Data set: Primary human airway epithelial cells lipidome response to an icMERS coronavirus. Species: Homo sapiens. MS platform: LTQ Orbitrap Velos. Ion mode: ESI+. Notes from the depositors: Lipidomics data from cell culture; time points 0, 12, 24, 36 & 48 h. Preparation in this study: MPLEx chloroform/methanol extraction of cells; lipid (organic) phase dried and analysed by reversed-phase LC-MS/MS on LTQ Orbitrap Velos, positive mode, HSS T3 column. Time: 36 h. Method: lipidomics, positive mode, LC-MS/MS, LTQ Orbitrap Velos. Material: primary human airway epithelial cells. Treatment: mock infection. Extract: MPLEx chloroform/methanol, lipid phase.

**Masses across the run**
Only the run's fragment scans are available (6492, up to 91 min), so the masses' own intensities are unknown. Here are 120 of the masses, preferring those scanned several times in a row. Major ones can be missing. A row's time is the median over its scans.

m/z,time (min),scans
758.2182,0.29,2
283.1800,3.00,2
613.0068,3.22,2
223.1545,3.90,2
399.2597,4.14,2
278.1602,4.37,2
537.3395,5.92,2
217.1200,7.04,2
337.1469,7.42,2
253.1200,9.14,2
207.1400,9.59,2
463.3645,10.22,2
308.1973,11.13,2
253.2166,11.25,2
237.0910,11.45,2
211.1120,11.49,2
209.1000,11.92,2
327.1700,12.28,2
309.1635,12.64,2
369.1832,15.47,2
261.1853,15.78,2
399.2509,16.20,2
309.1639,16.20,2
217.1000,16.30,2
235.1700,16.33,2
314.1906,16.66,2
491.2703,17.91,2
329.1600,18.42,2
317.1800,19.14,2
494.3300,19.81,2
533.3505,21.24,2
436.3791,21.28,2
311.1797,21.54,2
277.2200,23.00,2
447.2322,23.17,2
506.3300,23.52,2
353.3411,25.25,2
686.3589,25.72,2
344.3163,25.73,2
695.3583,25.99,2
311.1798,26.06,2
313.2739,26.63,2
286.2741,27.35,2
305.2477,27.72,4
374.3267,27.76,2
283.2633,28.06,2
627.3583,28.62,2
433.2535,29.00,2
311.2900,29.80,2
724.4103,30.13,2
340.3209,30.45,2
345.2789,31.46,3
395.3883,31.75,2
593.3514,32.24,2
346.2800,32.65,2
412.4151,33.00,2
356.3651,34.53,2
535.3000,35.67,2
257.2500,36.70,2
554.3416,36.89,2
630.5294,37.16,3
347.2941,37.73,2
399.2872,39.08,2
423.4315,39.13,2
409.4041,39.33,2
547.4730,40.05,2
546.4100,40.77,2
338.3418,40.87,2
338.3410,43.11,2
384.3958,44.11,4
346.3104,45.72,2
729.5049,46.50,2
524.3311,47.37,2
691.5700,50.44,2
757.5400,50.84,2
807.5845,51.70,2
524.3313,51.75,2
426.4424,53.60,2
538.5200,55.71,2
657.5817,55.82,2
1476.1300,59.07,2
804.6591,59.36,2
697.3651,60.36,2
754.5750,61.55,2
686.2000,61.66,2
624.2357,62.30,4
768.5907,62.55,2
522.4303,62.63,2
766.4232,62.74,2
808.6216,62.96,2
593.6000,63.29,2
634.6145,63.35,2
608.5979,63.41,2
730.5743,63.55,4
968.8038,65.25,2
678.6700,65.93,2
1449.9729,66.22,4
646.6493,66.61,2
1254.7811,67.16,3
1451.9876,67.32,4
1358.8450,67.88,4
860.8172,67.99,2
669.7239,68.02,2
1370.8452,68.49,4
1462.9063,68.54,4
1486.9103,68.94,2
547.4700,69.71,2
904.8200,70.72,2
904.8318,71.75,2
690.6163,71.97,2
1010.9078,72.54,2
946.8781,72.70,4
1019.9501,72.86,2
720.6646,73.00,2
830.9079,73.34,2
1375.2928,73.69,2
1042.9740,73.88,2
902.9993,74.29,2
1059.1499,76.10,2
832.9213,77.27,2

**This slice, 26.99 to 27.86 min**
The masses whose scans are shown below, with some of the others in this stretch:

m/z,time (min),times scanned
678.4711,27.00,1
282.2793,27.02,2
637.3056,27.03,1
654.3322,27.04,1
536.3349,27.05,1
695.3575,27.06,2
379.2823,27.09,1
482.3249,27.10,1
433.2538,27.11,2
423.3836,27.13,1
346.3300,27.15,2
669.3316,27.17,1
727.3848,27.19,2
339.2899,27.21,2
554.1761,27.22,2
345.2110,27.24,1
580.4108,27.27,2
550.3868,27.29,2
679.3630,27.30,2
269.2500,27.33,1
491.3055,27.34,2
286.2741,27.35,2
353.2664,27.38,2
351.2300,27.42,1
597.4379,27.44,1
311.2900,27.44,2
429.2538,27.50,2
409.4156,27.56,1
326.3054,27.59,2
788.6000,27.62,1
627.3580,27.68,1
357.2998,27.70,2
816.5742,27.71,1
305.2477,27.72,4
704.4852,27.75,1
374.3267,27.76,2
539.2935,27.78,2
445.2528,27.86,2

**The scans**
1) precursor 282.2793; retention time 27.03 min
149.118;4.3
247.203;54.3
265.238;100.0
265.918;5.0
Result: Best ion formula, uncertain: C18H36NO+.

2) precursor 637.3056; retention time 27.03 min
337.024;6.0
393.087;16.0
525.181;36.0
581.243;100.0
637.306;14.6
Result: Formula candidates: C29H49O15+, score 0.81. Top candidate: [M+H]+ of C29H48O15. If C29H49O15+: fragments: 581.243 C25H41O15+, 525.181 C21H33O15+, 393.087 C11H21O15+. Losses from the precursor: C4H8 to 581.243.

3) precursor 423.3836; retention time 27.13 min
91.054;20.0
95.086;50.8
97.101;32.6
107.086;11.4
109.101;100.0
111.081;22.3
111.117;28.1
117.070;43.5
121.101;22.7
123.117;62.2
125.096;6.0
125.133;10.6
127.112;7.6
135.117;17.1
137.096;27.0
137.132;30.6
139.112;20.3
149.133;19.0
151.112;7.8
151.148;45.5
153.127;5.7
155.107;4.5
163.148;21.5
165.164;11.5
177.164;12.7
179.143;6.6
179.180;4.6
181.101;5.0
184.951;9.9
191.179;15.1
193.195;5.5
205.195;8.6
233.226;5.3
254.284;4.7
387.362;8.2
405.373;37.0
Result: Ion formula C27H51O3+; adduct and structure open. Confidence 0.93.
Peak assignments: 91.054 = C7H7+; 95.086 = C7H11+; 97.101 = C7H13+; 107.086 = C8H11+; 109.101 = C8H13+; 111.081 = C7H11O+; 111.117 = C8H15+; 117.070 = C9H9+; 121.101 = C9H13+; 123.117 = C9H15+; 125.096 = C8H13O+; 125.133 = C9H17+; 127.112 = C8H15O+; 135.117 = C10H15+; 137.096 = C9H13O+; 137.132 = C10H17+; 139.112 = C9H15O+; 149.133 = C11H17+; 151.112 = C10H15O+; 151.148 = C11H19+; 153.127 = C10H17O+; 155.107 = C9H15O2+; 163.148 = C12H19+; 165.164 = C12H21+; 177.164 = C13H21+; 179.143 = C12H19O+; 179.180 = C13H23+; 191.179 = C14H23+; 193.195 = C14H25+; 205.195 = C15H25+; 233.226 = C17H29+; 387.362 = C27H47O+ loss of 2 H2O; 405.373 = C27H49O2+ loss of H2O

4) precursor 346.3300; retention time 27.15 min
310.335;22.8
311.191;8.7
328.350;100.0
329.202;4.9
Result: Ion formula C20H44NO3+; adduct and structure open. This scan alone may not settle the call. Much of the strong signal is not assigned to this ion.

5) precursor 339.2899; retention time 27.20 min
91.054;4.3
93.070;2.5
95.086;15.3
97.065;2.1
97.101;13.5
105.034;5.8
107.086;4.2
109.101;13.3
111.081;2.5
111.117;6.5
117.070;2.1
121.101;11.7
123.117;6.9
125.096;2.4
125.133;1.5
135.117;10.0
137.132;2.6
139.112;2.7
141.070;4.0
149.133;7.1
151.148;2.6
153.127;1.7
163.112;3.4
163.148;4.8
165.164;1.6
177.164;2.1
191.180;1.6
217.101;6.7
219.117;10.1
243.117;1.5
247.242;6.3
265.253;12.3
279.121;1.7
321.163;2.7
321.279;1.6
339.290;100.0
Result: Ion formula C21H39O3+; adduct and structure open. Confidence 1.00.
Peak assignments: 91.054 = C7H7+; 93.070 = C7H9+; 95.086 = C7H11+; 97.065 = C6H9O+; 97.101 = C7H13+; 105.034 = C7H5O+; 107.086 = C8H11+; 109.101 = C8H13+; 111.081 = C7H11O+; 111.117 = C8H15+; 117.070 = C9H9+; 121.101 = C9H13+; 123.117 = C9H15+; 125.096 = C8H13O+; 125.133 = C9H17+; 135.117 = C10H15+; 137.132 = C10H17+; 139.112 = C9H15O+; 149.133 = C11H17+; 151.148 = C11H19+; 153.127 = C10H17O+; 163.112 = C11H15O+; 163.148 = C12H19+; 165.164 = C12H21+; 177.164 = C13H21+; 191.180 = C14H23+; 247.242 = C18H31+ loss of C3H8O3; 265.253 = C18H33O+ loss of C3H6O2; 321.279 = C21H37O2+ loss of H2O; 339.290 = C21H39O3+ (precursor)

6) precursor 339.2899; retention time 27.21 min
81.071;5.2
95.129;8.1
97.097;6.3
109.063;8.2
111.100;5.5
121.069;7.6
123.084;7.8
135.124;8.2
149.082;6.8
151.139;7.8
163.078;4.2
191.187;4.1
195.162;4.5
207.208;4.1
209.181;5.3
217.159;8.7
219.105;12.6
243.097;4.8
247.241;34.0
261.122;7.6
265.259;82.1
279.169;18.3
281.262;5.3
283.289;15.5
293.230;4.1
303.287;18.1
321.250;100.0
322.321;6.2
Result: C21H39O3+; most likely C21H38O3 as [M+H]+. No structure assigned. Much of the strong signal is not assigned to this ion.

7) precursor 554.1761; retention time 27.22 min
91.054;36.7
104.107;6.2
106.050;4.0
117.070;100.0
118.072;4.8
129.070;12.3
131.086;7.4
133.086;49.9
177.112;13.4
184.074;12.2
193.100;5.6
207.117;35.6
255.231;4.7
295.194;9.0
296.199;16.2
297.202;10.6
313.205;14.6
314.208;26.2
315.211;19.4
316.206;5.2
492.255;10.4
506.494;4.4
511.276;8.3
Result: Fragments with one fitting formula: 131.086 C10H11+, 129.070 C10H9+, 117.070 C9H9+, 104.107 C5H14NO+, 91.054 C7H7+. Often a marker: 91.054 (benzyl or tropylium); isomers are possible.

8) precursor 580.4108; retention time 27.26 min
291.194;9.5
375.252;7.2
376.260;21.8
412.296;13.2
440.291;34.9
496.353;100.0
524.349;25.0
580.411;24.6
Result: Best ion formula, uncertain: C35H54N3O4+. Confidence 0.61.
Peak assignments: 376.260 = C21H34N3O3+; 412.296 = C25H38N3O2+; 440.291 = C26H38N3O3+; 496.353 = C30H46N3O3+ loss of C5H8O; 524.349 = C31H46N3O4+ loss of C4H8; 580.411 = C35H54N3O4+ (precursor)

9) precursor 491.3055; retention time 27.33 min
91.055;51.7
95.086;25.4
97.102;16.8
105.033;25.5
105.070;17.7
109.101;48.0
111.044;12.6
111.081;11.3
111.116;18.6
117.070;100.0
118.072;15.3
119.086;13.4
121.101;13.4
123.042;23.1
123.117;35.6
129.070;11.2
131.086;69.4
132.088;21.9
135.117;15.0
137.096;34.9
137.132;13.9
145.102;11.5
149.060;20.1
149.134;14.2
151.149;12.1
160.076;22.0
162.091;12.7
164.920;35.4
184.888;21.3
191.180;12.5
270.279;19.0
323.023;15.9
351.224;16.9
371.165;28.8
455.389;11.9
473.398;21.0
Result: Fragments with one fitting formula: 151.149 C11H19+, 145.102 C11H13+, 137.132 C10H17+, 135.117 C10H15+, 131.086 C10H11+, 129.070 C10H9+, 123.117 C9H15+, 121.101 C9H13+, 119.086 C9H11+, 117.070 C9H9+, 111.116 C8H15+, 111.081 C7H11O+, 109.101 C8H13+, 105.070 C8H9+, 97.102 C7H13+, 95.086 C7H11+, 91.055 C7H7+. Often a marker: 91.055 (benzyl or tropylium); isomers are possible.

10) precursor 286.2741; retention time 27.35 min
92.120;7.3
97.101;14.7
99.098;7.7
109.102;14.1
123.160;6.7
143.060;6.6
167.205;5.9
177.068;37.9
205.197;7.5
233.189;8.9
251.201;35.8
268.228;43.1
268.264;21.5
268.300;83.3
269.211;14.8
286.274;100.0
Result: Best ion formula, uncertain: C17H36NO2+.

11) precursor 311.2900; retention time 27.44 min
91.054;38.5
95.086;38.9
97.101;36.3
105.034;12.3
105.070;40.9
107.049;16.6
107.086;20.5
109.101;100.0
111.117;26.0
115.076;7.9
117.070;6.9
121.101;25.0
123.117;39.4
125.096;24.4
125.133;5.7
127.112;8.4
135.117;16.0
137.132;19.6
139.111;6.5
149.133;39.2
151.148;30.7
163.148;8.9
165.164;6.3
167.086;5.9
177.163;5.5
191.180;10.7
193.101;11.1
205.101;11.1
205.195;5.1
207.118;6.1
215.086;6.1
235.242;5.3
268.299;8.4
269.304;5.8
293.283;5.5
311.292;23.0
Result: Fragments with one fitting formula: 111.117 C8H15+, 109.101 C8H13+, 107.086 C8H11+, 107.049 C7H7O+, 105.070 C8H9+, 97.101 C7H13+, 95.086 C7H11+, 91.054 C7H7+. Often a marker: 91.054 (benzyl or tropylium); isomers are possible.

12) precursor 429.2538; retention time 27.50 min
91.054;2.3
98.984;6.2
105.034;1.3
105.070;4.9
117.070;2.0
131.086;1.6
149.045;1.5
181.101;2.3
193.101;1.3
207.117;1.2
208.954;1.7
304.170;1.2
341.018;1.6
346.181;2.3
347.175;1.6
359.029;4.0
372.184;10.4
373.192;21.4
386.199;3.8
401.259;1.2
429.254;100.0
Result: Best ion formula, uncertain: C28H33N2O2+. Confidence 0.63.
Peak assignments: 91.054 = C7H7+; 105.034 = C7H5O+; 105.070 = C8H9+; 117.070 = C9H9+; 131.086 = C10H11+; 181.101 = C14H13+; 193.101 = C15H13+; 207.117 = C16H15+; 304.170 = C21H22NO+; 346.181 = C23H24NO2+ loss of C5H9N; 347.175 = C22H23N2O2+ loss of C6H10; 372.184 = C24H24N2O2+•; 373.192 = C24H25N2O2+ loss of C4H8; 386.199 = C25H26N2O2+•; 401.259 = C27H33N2O+ loss of CO; 429.254 = C28H33N2O2+ (precursor)

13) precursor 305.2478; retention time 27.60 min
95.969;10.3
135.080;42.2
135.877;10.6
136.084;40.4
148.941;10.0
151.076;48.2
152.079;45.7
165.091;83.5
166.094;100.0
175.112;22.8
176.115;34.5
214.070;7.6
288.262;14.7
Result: Ion formula C20H33O2+; adduct and structure open.

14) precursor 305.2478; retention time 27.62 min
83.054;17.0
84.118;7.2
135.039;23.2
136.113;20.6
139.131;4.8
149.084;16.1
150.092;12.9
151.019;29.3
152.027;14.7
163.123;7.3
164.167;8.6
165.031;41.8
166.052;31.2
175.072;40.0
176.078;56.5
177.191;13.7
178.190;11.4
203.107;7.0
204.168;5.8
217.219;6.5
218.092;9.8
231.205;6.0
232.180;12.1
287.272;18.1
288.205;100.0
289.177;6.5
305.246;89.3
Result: Unknown.

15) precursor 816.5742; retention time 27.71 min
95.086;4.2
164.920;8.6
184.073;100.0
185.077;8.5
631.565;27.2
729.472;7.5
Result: C44H83NO10P+; most likely C44H82NO10P as [M+H]+. No structure assigned. Confidence 0.96.
Peak assignments: 95.086 = C7H11+; 184.073 = C5H15NO4P+; 631.565 = C41H75O4+; 729.472 = C39H70O10P+ loss of C5H13N

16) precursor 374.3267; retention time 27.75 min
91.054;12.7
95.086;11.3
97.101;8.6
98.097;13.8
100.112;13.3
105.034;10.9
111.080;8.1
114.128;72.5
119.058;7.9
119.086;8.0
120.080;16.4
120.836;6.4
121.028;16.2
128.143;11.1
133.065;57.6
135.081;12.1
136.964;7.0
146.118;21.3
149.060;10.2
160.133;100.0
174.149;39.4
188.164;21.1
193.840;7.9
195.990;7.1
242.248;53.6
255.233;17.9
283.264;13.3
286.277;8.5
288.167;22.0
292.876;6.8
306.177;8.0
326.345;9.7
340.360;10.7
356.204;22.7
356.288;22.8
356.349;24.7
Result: Best ion formula, uncertain: C21H44NO4+. Confidence 0.89.
Peak assignments: 91.054 = C7H7+; 95.086 = C7H11+; 97.101 = C7H13+; 98.097 = C6H12N+; 100.112 = C6H14N+; 105.034 = C7H5O+; 111.080 = C7H11O+; 114.128 = C7H16N+; 119.086 = C9H11+; 120.080 = C8H10N+; 128.143 = C8H18N+; 133.065 = C9H9O+; 135.081 = C9H11O+; 146.118 = C7H16NO2+; 160.133 = C8H18NO2+; 174.149 = C9H20NO2+; 242.248 = C15H32NO+; 255.233 = C16H31O2+; 283.264 = C18H35O2+ loss of C3H9NO2

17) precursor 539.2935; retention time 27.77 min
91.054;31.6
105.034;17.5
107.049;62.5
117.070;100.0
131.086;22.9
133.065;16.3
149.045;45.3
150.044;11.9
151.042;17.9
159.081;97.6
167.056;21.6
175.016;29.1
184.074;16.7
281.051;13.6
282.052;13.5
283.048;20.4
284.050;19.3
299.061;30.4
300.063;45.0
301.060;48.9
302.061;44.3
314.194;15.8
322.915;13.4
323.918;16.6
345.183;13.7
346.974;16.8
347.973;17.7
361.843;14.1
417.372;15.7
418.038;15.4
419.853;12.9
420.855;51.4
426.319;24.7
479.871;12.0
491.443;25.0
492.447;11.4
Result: Fragments with one fitting formula: 131.086 C10H11+, 117.070 C9H9+, 107.049 C7H7O+, 91.054 C7H7+. Often a marker: 91.054 (benzyl or tropylium); isomers are possible.

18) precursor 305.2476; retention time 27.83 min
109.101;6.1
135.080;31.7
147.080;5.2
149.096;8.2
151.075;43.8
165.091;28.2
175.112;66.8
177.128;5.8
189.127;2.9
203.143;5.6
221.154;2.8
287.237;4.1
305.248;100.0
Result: Ion formula C20H33O2+; adduct and structure open. Confidence 1.00.
Peak assignments: 109.101 = C8H13+; 135.080 = C9H11O+; 147.080 = C10H11O+; 149.096 = C10H13O+; 151.075 = C9H11O2+; 165.091 = C10H13O2+; 175.112 = C12H15O+; 177.128 = C12H17O+; 189.127 = C13H17O+; 203.143 = C14H19O+; 221.154 = C14H21O2+ loss of C6H12; 287.237 = C20H31O+ loss of H2O; 305.248 = C20H33O2+ (precursor)

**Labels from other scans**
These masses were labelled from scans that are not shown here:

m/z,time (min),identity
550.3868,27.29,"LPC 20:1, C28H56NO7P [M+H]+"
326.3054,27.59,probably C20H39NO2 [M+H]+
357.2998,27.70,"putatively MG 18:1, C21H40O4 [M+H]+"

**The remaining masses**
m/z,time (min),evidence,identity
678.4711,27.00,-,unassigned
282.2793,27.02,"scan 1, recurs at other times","tentatively C18H36NO+ (perhaps background, or a peak's tail)"
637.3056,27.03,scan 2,unassigned
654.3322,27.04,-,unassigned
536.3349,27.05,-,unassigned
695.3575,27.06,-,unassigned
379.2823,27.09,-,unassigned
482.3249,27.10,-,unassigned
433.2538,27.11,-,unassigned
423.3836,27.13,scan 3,C27H51O3+
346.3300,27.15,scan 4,probably C20H44NO3+ (the spectrum may be mixed)
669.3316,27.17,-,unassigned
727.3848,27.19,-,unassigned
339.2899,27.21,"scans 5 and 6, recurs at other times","probably C21H38O3 [M+H]+ (the spectrum may be mixed) (perhaps background, or a peak's tail)"
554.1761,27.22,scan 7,unassigned
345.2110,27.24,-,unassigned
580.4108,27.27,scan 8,tentatively C35H54N3O4+
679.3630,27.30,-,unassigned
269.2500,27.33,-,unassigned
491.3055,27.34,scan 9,unassigned
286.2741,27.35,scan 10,tentatively C17H36NO2+
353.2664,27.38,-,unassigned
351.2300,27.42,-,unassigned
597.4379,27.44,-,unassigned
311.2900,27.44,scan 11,unassigned
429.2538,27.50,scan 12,tentatively C28H33N2O2+
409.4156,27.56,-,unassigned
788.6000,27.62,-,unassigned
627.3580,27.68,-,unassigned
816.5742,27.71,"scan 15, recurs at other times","probably C44H82NO10P [M+H]+ (perhaps background, or a peak's tail)"
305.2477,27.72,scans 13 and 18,probably C20H33O2+
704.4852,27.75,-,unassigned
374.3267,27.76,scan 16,tentatively C21H44NO4+
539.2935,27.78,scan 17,unassigned
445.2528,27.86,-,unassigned